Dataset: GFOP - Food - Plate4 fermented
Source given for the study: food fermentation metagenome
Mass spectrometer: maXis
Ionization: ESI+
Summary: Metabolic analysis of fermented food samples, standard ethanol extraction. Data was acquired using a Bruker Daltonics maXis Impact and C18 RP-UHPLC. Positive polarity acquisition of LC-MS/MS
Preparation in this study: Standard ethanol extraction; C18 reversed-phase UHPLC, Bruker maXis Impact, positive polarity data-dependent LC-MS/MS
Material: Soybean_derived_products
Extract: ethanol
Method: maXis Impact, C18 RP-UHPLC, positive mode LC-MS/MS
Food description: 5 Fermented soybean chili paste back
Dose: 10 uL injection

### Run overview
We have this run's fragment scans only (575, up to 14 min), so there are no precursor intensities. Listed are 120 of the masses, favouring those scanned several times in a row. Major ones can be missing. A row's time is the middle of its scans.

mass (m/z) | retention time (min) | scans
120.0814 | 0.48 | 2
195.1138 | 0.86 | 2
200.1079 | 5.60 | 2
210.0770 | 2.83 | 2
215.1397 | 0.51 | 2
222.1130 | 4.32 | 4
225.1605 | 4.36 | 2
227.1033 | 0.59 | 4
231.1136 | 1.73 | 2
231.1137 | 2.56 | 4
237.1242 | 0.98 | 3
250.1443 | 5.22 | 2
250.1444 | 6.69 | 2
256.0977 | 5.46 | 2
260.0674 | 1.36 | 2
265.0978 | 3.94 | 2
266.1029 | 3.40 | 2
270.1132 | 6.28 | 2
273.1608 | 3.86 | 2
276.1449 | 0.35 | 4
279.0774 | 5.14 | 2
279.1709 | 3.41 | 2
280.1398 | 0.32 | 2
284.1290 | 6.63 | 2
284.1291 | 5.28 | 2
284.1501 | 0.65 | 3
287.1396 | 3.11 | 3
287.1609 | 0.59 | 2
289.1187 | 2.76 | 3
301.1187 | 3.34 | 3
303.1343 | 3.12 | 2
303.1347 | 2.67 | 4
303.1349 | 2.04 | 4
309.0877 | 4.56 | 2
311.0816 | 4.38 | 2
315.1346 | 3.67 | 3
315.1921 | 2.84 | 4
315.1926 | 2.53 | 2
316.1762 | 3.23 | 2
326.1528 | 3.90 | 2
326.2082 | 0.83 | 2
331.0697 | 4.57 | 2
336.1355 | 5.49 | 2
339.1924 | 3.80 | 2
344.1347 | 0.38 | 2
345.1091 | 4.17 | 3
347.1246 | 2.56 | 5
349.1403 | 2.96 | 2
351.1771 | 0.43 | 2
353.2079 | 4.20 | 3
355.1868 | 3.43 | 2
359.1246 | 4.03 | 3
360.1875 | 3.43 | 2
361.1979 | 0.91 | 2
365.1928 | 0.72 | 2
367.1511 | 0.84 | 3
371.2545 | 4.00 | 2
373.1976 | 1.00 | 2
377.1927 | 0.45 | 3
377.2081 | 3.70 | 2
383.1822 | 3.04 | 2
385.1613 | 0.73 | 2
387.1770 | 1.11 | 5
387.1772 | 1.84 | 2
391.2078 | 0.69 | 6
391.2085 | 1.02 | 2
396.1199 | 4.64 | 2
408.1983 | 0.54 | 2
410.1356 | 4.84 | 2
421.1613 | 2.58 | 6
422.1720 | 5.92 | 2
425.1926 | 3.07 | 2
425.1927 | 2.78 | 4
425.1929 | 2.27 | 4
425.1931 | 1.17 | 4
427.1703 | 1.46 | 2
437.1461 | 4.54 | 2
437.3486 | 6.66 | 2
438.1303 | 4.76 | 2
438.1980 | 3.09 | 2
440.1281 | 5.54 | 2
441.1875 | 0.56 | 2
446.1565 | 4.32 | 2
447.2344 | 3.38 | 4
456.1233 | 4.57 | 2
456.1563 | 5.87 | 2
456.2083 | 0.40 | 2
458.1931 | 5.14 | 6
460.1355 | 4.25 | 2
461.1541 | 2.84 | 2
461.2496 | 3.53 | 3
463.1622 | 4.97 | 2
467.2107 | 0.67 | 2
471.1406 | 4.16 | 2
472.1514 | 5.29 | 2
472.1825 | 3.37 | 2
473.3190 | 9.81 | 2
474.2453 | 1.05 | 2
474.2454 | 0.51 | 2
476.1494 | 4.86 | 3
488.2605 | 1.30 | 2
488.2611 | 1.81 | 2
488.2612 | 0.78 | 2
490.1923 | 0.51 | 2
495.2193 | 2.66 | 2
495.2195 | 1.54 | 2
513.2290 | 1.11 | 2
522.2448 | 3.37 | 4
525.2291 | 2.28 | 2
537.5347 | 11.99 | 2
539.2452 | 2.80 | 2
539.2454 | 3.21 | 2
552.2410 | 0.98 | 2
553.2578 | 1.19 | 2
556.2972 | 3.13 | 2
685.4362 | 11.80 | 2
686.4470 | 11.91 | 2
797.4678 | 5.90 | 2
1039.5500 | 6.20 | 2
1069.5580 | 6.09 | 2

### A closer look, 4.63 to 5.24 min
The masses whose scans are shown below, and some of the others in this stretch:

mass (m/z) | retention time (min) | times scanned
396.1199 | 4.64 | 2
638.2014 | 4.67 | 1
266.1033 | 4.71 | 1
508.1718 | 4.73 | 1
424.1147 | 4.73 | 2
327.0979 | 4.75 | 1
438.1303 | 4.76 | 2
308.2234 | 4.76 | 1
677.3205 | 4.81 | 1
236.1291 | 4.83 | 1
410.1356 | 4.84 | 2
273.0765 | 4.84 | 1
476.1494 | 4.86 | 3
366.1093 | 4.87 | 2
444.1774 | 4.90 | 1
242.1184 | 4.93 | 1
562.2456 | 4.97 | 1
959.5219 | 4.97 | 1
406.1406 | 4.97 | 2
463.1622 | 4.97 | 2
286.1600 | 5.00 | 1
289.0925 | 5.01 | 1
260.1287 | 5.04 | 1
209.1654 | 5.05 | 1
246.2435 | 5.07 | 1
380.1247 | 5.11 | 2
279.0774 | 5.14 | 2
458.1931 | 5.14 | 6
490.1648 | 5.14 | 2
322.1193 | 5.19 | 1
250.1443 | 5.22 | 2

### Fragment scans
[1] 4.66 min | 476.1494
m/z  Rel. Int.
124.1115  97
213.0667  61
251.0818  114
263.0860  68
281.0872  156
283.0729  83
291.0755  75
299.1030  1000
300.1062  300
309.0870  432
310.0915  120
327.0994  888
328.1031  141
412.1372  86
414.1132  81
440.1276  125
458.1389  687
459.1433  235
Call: C22H26N3O7S+; most likely C22H25N3O7S as [M+H]+. No structure assigned. This scan alone may not settle the call.
Assigned peaks:
- 458.1389: C22H24N3O6S+ (H2O lost)
- 440.1276: C22H22N3O5S+ (2 H2O lost)
- 414.1132: C20H20N3O5S+ (C2H6O2 lost)
- 327.0994: C17H15N2O5+
- 309.0870: C17H13N2O4+
- 299.1030: C16H15N2O4+
- 283.0729: C15H11N2O4+
- 281.0872: C17H15NOS+•
- 251.0818: C15H11N2O2+
- 213.0667: C12H9N2O2+

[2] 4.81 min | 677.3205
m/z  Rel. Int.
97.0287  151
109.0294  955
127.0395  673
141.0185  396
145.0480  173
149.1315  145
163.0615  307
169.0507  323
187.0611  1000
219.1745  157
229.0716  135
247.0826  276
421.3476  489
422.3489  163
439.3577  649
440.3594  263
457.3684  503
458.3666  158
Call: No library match. Formula: undetermined. Small ions: 127.0395 C6H7O3+, 109.0294 C6H5O2+, 97.0287 C5H5O2+.

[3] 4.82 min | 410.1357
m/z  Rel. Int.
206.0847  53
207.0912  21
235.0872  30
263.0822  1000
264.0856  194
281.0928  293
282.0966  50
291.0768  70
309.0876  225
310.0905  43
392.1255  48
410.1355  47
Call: C21H20N3O6+; most likely C21H19N3O6 as [M+H]+. No structure assigned.
Assigned peaks:
- 410.1355: precursor
- 392.1255: C21H18N3O5+ (H2O lost)
- 309.0876: C17H13N2O4+
- 291.0768: C17H11N2O3+
- 281.0928: C16H13N2O3+
- 263.0822: C16H11N2O2+
Structure candidates for C21H19N3O6 [M+H]+, most likely first:
- CC(O)C(NC(=O)c1cc2c([nH]c3ccccc32)c(-c2ccc(CO)o2)n1)C(=O)O (in silico): 16%
- not listed: 84%

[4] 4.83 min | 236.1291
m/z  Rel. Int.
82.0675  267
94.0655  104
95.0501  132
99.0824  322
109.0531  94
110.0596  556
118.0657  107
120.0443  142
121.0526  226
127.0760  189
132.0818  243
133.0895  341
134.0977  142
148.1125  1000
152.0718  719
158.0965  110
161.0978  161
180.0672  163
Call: C13H18NO3+; most likely C13H17NO3 as [M+H]+. No structure assigned.
Assigned peaks:
- 180.0672: C9H10NO3+ (C4H8 lost)
- 158.0965: C11H12N+ (C2H6O3 lost)
- 152.0718: C8H10NO2+ (C5H8O lost)
- 148.1125: C10H14N+ (C3H4O3 lost)
- 134.0977: C9H12N+
- 133.0895: C9H11N+•
- 132.0818: C9H10N+
- 127.0760: C7H11O2+
- 121.0526: C7H7NO+•
- 120.0443: C7H6NO+
- 118.0657: C8H8N+
- 110.0596: C6H8NO+
- 95.0501: C6H7O+
- 94.0655: C6H8N+

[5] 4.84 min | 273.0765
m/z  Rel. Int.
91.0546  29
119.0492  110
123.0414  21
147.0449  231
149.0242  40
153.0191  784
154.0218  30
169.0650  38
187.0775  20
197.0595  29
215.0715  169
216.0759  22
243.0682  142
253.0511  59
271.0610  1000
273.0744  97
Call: C15H13O5+; most likely C15H12O5 as [M+H]+. No structure assigned.
Assigned peaks:
- 273.0744: precursor
- 215.0715: C13H11O3+ (C2H2O2 lost)
- 153.0191: C7H5O4+
- 149.0242: C8H5O3+
- 147.0449: C9H7O2+
- 119.0492: C8H7O+

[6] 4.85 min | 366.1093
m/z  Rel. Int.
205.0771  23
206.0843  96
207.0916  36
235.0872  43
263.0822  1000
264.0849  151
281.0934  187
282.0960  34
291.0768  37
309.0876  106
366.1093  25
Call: C19H16N3O5+; most likely C19H15N3O5 as [M+H]+. No structure assigned.
Assigned peaks:
- 366.1093: precursor
- 309.0876: C17H13N2O4+ (C2H3NO lost)
- 281.0934: C16H13N2O3+ (C3H3NO2 lost)
- 263.0822: C16H11N2O2+
- 235.0872: C15H11N2O+
Structure candidates for C19H15N3O5 [M+H]+, most likely first:
- O=C(O)CNC(=O)c1cc2c([nH]c3ccccc32)c(-c2ccc(CO)o2)n1 (in silico): 18%
- not listed: 82%

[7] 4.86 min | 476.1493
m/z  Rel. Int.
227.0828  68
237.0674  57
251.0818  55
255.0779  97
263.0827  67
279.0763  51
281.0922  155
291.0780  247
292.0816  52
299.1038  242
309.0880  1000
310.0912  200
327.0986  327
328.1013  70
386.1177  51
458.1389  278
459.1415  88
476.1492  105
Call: C22H26N3O7S+; most likely C22H25N3O7S as [M+H]+. No structure assigned.
Assigned peaks:
- 476.1492: precursor
- 458.1389: C22H24N3O6S+ (H2O lost)
- 386.1177: C19H20N3O4S+ (C3H6O3 lost)
- 327.0986: C17H15N2O5+
- 309.0880: C17H13N2O4+
- 299.1038: C16H15N2O4+
- 291.0780: C17H11N2O3+
- 281.0922: C16H13N2O3+
- 263.0827: C16H11N2O2+
- 255.0779: C14H11N2O3+
- 251.0818: C15H11N2O2+
- 237.0674: C14H9N2O2+
- 227.0828: C13H11N2O2+

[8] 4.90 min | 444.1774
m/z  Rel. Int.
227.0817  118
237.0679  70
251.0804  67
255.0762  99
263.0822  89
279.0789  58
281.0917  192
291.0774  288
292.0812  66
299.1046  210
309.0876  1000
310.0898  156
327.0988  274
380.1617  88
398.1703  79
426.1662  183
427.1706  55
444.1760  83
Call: C22H26N3O7+; most likely C22H25N3O7 as [M+H]+. No structure assigned. Class: Harmala alkaloids.
Assigned peaks:
- 444.1760: precursor
- 426.1662: C22H24N3O6+ (H2O lost)
- 380.1617: C21H22N3O4+ (CH2O2 + H2O lost)
- 327.0988: C17H15N2O5+
- 309.0876: C17H13N2O4+
- 299.1046: C16H15N2O4+
- 281.0917: C13H15NO6+•
- 263.0822: C16H11N2O2+
- 237.0679: C14H9N2O2+
- 227.0817: C13H11N2O2+

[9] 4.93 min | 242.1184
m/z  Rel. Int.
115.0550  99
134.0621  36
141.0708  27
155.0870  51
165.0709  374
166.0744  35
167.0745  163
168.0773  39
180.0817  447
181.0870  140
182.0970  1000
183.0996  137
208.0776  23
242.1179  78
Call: C15H16NO2+; most likely C15H15NO2 as [M+H]+. No structure assigned.
Assigned peaks:
- 242.1179: precursor
- 182.0970: C13H12N+ (C2H4O2 lost)
- 180.0817: C13H10N+ (C2H6O2 lost)
- 167.0745: C12H9N+•
- 165.0709: C13H9+ (C2H7NO2 lost)
- 155.0870: C12H11+ (C3H5NO2 lost)
- 115.0550: C9H7+

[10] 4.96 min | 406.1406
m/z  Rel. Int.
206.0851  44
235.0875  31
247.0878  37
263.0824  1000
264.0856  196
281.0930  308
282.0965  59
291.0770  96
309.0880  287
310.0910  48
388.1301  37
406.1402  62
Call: C22H20N3O5+; most likely C22H19N3O5 as [M+H]+. No structure assigned.
Assigned peaks:
- 406.1402: precursor
- 309.0880: C17H13N2O4+ (C5H7NO lost)
- 291.0770: C17H11N2O3+
- 281.0930: C16H13N2O3+
- 263.0824: C16H11N2O2+
Structure candidates for C22H19N3O5 [M+H]+, most likely first:
- O=C(O)C1CCCN1C(=O)c1cc2c([nH]c3ccccc32)c(-c2ccc(CO)o2)n1 (in silico): 21%
- not listed: 79%

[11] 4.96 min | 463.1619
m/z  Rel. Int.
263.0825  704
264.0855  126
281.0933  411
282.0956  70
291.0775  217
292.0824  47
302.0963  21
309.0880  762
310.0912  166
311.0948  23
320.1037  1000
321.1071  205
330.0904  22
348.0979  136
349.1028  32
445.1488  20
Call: C24H23N4O6+; most likely C24H22N4O6 as [M+H]+. No structure assigned.
Assigned peaks:
- 348.0979: C19H14N3O4+
- 320.1037: C18H14N3O3+
- 309.0880: C17H13N2O4+
- 291.0775: C17H11N2O3+
- 281.0933: C16H13N2O3+
- 263.0825: C16H11N2O2+
Structure candidates for C24H22N4O6 [M+H]+, most likely first:
- O=C(NCC(=O)N1CCCC1C(=O)O)c1cc2c([nH]c3ccccc32)c(-c2ccc(CO)o2)n1 (in silico): 20%
- not listed: 80%

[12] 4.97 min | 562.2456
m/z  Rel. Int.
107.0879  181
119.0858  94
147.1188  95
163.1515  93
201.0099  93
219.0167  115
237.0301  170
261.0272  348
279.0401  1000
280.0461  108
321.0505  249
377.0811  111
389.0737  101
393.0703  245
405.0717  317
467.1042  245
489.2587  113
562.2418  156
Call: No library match. Formula: undetermined. Small ions: 119.0858 C9H11+.

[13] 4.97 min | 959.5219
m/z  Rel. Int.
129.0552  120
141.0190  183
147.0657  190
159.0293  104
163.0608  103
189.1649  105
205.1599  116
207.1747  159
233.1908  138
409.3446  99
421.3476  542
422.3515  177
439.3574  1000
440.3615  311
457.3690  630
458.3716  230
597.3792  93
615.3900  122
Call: [M+H]+ of C48H78O19; a weak lead is CC1OC(OC2C(OC3C(OC4CCC5(C)C(CCC6(C)C5CC=C5C7CC(C)(CO)CC(O)C7(C)CCC56C)C4(C)CO)OC(C(=O)O)C(O)C3O)OC(CO)C(O)C2O)C(O)C(O)C1O or something close to it.
Assigned peaks:
- 615.3900: C36H55O8+
- 597.3792: C36H53O7+
- 457.3690: C30H49O3+
- 439.3574: C30H47O2+
- 421.3476: C30H45O+
- 233.1908: C16H25O+
- 207.1747: C14H23O+
- 205.1599: C14H21O+
- 189.1649: C14H21+
- 163.0608: C6H11O5+
- 159.0293: C6H7O5+
- 147.0657: C6H11O4+
- 141.0190: C6H5O4+
- 129.0552: C6H9O3+
Structure candidates for C48H78O19 [M+H]+, most likely first:
- CC1OC(OC2C(OC3C(OC4CCC5(C)C(CCC6(C)C5CC=C5C7CC(C)(CO)CC(O)C7(C)CCC56C)C4(C)CO)OC(C(=O)O)C(O)C3O)OC(CO)C(O)C2O)C(O)C(O)C1O: 26%
- soyasaponin A3, CC1OC(OC2C(OC3C(OC4CCC5(C)C(CCC6(C)C5CC=C5C7CC(C)(C)C(O)C(O)C7(C)CCC56C)C4(C)CO)OC(C(=O)O)C(O)C3O)OC(CO)C(O)C2O)C(O)C(O)C1O: 11%
- CC1OC(OC2C(OC3C(OC4CCC5(C)C(CCC6(C)C5CC=C5C7CC(C)(CO)C(C)C(O)C7(C)CCC56C)C4CO)OC(C(=O)O)C(O)C3O)OC(CO)C(O)C2O)C(O)C(O)C1O: 5%
- not listed: 58%

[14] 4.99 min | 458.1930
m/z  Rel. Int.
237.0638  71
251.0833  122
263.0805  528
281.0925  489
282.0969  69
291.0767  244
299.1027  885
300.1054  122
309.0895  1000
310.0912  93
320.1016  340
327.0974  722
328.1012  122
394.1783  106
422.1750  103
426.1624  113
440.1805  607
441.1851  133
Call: C23H28N3O7+; most likely C23H27N3O7 as [M+H]+. No structure assigned. This scan alone may not settle the call.
Assigned peaks:
- 394.1783: C22H24N3O4+ (CH2O2 + H2O lost)
- 320.1016: C15H16N2O6+•
- 309.0895: C17H13N2O4+
- 299.1027: C16H15N2O4+
- 281.0925: C16H13N2O3+
- 263.0805: C13H13NO5+•
- 251.0833: C15H11N2O2+

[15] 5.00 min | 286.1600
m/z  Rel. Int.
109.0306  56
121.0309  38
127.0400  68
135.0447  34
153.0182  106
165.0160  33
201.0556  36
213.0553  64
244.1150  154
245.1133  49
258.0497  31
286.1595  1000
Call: Tentative composition C21H20N+. This scan alone may not settle the call.

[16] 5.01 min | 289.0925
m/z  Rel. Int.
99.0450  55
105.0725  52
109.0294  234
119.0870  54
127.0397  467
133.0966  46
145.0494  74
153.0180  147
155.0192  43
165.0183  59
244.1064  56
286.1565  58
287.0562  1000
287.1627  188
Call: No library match. Formula: undetermined. Precursor loses C6H10O5 to 127.0397, C6H12O6 to 109.0294. Small ions: 127.0397 C6H7O3+, 109.0294 C6H5O2+, 99.0450 C5H7O2+.

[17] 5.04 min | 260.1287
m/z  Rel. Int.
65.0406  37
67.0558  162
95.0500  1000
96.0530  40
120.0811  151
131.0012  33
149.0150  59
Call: C15H18NO3+; most likely C15H17NO3 as [M+H]+. No structure assigned.
Assigned peaks:
- 120.0811: C8H10N+
- 95.0500: C6H7O+
Structure candidates for C15H17NO3 [M+H]+, most likely first:
- 2-[[(2E,4E)-hexa-2,4-dienoyl]amino]-3-phenylpropanoic acid, CC=CC=CC(=O)NC(Cc1ccccc1)C(=O)O: 31%
- 2-[(5-methylfuran-2-yl)methylamino]-3-phenylpropanoic acid, Cc1ccc(CNC(Cc2ccccc2)C(=O)O)o1: 6%
- not listed: 63%

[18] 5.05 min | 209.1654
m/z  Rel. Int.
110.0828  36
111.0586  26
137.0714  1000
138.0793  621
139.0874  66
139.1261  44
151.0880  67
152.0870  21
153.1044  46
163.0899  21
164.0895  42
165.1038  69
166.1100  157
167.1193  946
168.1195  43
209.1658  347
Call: [M+H]+ of C12H20N2O; a weak lead is Deoxyaspergillic acid, CCC(C)c1cnc(CC(C)C)c(=O)[nH]1 or something close to it. Class: Diazines.
Assigned peaks:
- 209.1658: precursor
- 167.1193: C9H15N2O+ (C3H6 lost)
- 166.1100: C9H14N2O+•
- 165.1038: C9H13N2O+ (C3H8 lost)
- 151.0880: C8H11N2O+ (C4H10 lost)
- 139.0874: C7H11N2O+ (C5H10 lost)
- 138.0793: C7H10N2O+•
- 137.0714: C7H9N2O+ (C5H12 lost)
Structure candidates for C12H20N2O [M+H]+, most likely first:
- Deoxyaspergillic acid, CCC(C)c1cnc(CC(C)C)c(=O)[nH]1: 41%
- 5-sec-Butyl-2-isopropyl-3-methoxypyrazine, CCC(C)c1cnc(C(C)C)c(OC)n1: 11%
- 5-Isobutyl-2-isopropyl-3-methoxypyrazine, COc1nc(CC(C)C)cnc1C(C)C: 10%
- 3,6-Di-sec-butyl-2(1H)-pyrazinone, CCC(C)c1cnc(C(C)CC)c(=O)[nH]1: 5%
- not listed: 33%

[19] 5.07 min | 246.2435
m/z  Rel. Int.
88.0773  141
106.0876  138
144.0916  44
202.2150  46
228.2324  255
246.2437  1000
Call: C14H32NO2+; most likely C14H31NO2 as [M+H]+. No structure assigned.
Assigned peaks:
- 246.2437: precursor
- 228.2324: C14H30NO+ (H2O lost)
- 106.0876: C4H12NO2+
Structure candidates, most likely first:
- 2-[decyl(2-hydroxyethyl)amino]ethanol, CCCCCCCCCCN(CCO)CCO as [M+H]+: 47%
- Myristic acid, CCCCCCCCCCCCCC(=O)O as [M+NH4]+: 8%
- not listed: 45%

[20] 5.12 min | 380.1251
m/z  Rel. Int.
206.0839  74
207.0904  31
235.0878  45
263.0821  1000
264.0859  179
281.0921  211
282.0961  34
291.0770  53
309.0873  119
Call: C20H18N3O5+; most likely C20H17N3O5 as [M+H]+. No structure assigned.
Assigned peaks:
- 309.0873: C17H13N2O4+ (C3H5NO lost)
- 291.0770: C17H11N2O3+ (C3H7NO2 lost)
- 281.0921: C16H13N2O3+ (C4H5NO2 lost)
- 263.0821: C16H11N2O2+
- 235.0878: C15H11N2O+
Structure candidates for C20H17N3O5 [M+H]+, most likely first:
- CC(NC(=O)c1cc2c([nH]c3ccccc32)c(-c2ccc(CO)o2)n1)C(=O)O (in silico): 20%
- not listed: 80%

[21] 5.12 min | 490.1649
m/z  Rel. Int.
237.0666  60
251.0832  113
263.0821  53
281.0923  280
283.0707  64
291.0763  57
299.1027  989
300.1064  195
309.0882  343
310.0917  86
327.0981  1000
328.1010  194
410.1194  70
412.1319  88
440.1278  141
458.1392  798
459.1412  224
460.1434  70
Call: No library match. Tentative formulas, best first: C23H28N3O7S+ 0.09. Precursor loses CH4O to 458.1392.

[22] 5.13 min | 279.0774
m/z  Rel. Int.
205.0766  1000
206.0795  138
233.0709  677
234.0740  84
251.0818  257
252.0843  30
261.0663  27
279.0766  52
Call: C16H11N2O3+; most likely C16H10N2O3 as [M+H]+. No structure assigned.
Assigned peaks:
- 279.0766: precursor
- 251.0818: C15H11N2O2+ (CO lost)
- 233.0709: C15H9N2O+ (CH2O2 lost)
- 205.0766: C14H9N2+ (C2H2O3 lost)
Structure candidates for C16H10N2O3 [M+H]+, most likely first:
- 1-(furan-3-yl)-9H-pyrido[3,4-b]indole-3-carboxylic acid, O=C(O)c1cc2c([nH]c3ccccc32)c(-c2ccoc2)n1: 17%
- Dehydroxymethylflazine, O=C(O)c1cc2c([nH]c3ccccc32)c(-c2ccco2)n1: 15%
- not listed: 68%

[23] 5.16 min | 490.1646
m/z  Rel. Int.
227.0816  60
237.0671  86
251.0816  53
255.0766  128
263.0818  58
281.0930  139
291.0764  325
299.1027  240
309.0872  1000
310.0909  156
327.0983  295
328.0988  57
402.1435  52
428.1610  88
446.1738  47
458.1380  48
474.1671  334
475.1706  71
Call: Tentative composition C23H28N3O7S+.
Assigned peaks:
- 458.1380: C22H24N3O6S+ (CH4O lost)
- 327.0983: C17H15N2O5+
- 309.0872: C17H13N2O4+
- 299.1027: C16H15N2O4+
- 291.0764: C17H11N2O3+
- 281.0930: C16H13N2O3+
- 263.0818: C16H11N2O2+
- 255.0766: C14H11N2O3+
- 251.0816: C15H11N2O2+
- 237.0671: C14H9N2O2+
- 227.0816: C13H11N2O2+

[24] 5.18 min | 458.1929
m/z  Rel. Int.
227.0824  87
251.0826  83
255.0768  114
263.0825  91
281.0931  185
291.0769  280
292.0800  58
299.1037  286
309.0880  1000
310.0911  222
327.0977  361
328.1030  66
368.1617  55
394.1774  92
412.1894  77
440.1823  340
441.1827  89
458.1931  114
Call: C23H28N3O7+; most likely C23H27N3O7 as [M+H]+. No structure assigned. This scan alone may not settle the call.
Assigned peaks:
- 458.1931: precursor
- 440.1823: C23H26N3O6+ (H2O lost)
- 412.1894: C22H26N3O5+ (CH2O2 lost)
- 394.1774: C22H24N3O4+ (CH2O2 + H2O lost)
- 368.1617: C20H22N3O4+ (C3H6O3 lost)
- 327.0977: C17H15N2O5+
- 309.0880: C17H13N2O4+
- 299.1037: C16H15N2O4+
- 281.0931: C16H13N2O3+
- 263.0825: C16H11N2O2+
- 255.0768: C14H11N2O3+
- 251.0826: C15H11N2O2+
- 227.0824: C13H11N2O2+

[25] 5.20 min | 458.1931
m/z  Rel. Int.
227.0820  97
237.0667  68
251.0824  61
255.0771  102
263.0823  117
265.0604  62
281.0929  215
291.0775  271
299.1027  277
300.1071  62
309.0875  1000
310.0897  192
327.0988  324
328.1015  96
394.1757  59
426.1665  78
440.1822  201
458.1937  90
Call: C23H28N3O7+; most likely C23H27N3O7 as [M+H]+. No structure assigned. This scan alone may not settle the call.
Assigned peaks:
- 458.1937: precursor
- 440.1822: C23H26N3O6+ (H2O lost)
- 426.1665: C22H24N3O6+ (CH4O lost)
- 327.0988: C17H15N2O5+
- 309.0875: C17H13N2O4+
- 299.1027: C16H15N2O4+
- 281.0929: C16H13N2O3+
- 263.0823: C16H11N2O2+
- 255.0771: C14H11N2O3+
- 251.0824: C15H11N2O2+
- 237.0667: C14H9N2O2+
- 227.0820: C13H11N2O2+

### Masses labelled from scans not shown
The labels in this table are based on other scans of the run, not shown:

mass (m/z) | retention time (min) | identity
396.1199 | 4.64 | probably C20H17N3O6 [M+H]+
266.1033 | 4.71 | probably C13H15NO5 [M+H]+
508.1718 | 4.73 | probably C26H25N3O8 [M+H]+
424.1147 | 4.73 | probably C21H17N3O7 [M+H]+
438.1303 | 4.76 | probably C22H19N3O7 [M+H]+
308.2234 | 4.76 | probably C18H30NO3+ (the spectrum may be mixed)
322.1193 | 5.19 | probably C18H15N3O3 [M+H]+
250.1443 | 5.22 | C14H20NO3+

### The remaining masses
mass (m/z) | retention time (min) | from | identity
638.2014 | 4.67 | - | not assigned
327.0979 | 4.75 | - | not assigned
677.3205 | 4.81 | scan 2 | not assigned
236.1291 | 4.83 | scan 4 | probably C13H17NO3 [M+H]+
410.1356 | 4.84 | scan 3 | probably C21H19N3O6 [M+H]+
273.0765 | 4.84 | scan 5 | probably C15H12O5 [M+H]+
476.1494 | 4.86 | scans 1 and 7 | probably C22H25N3O7S [M+H]+
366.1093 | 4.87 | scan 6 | probably C19H15N3O5 [M+H]+
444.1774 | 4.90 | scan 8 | probably C22H25N3O7 [M+H]+
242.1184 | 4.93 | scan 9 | probably C15H15NO2 [M+H]+
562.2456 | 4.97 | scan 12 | not assigned
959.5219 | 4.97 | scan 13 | tentatively CC1OC(OC2C(OC3C(OC4CCC5(C)C(CCC6(C)C5CC=C5C7CC(C)(CO)CC(O)C7(C)CCC56C)C4(C)CO)OC(C(=O)O)C(O)C3O)OC(CO)C(O)C2O)C(O)C(O)C1O or an isomer, C48H78O19 [M+H]+
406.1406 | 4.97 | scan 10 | probably C22H19N3O5 [M+H]+
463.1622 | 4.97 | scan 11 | probably C24H22N4O6 [M+H]+
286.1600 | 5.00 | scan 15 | tentatively C21H20N+
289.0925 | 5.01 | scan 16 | not assigned
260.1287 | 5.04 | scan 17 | probably C15H17NO3 [M+H]+
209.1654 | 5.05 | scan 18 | tentatively Deoxyaspergillic acid or an isomer, C12H20N2O [M+H]+
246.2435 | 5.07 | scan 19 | probably C14H31NO2 [M+H]+
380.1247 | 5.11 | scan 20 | probably C20H17N3O5 [M+H]+
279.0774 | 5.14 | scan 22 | probably C16H10N2O3 [M+H]+
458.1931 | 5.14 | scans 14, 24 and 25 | probably C23H27N3O7 [M+H]+
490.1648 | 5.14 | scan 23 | tentatively C23H28N3O7S+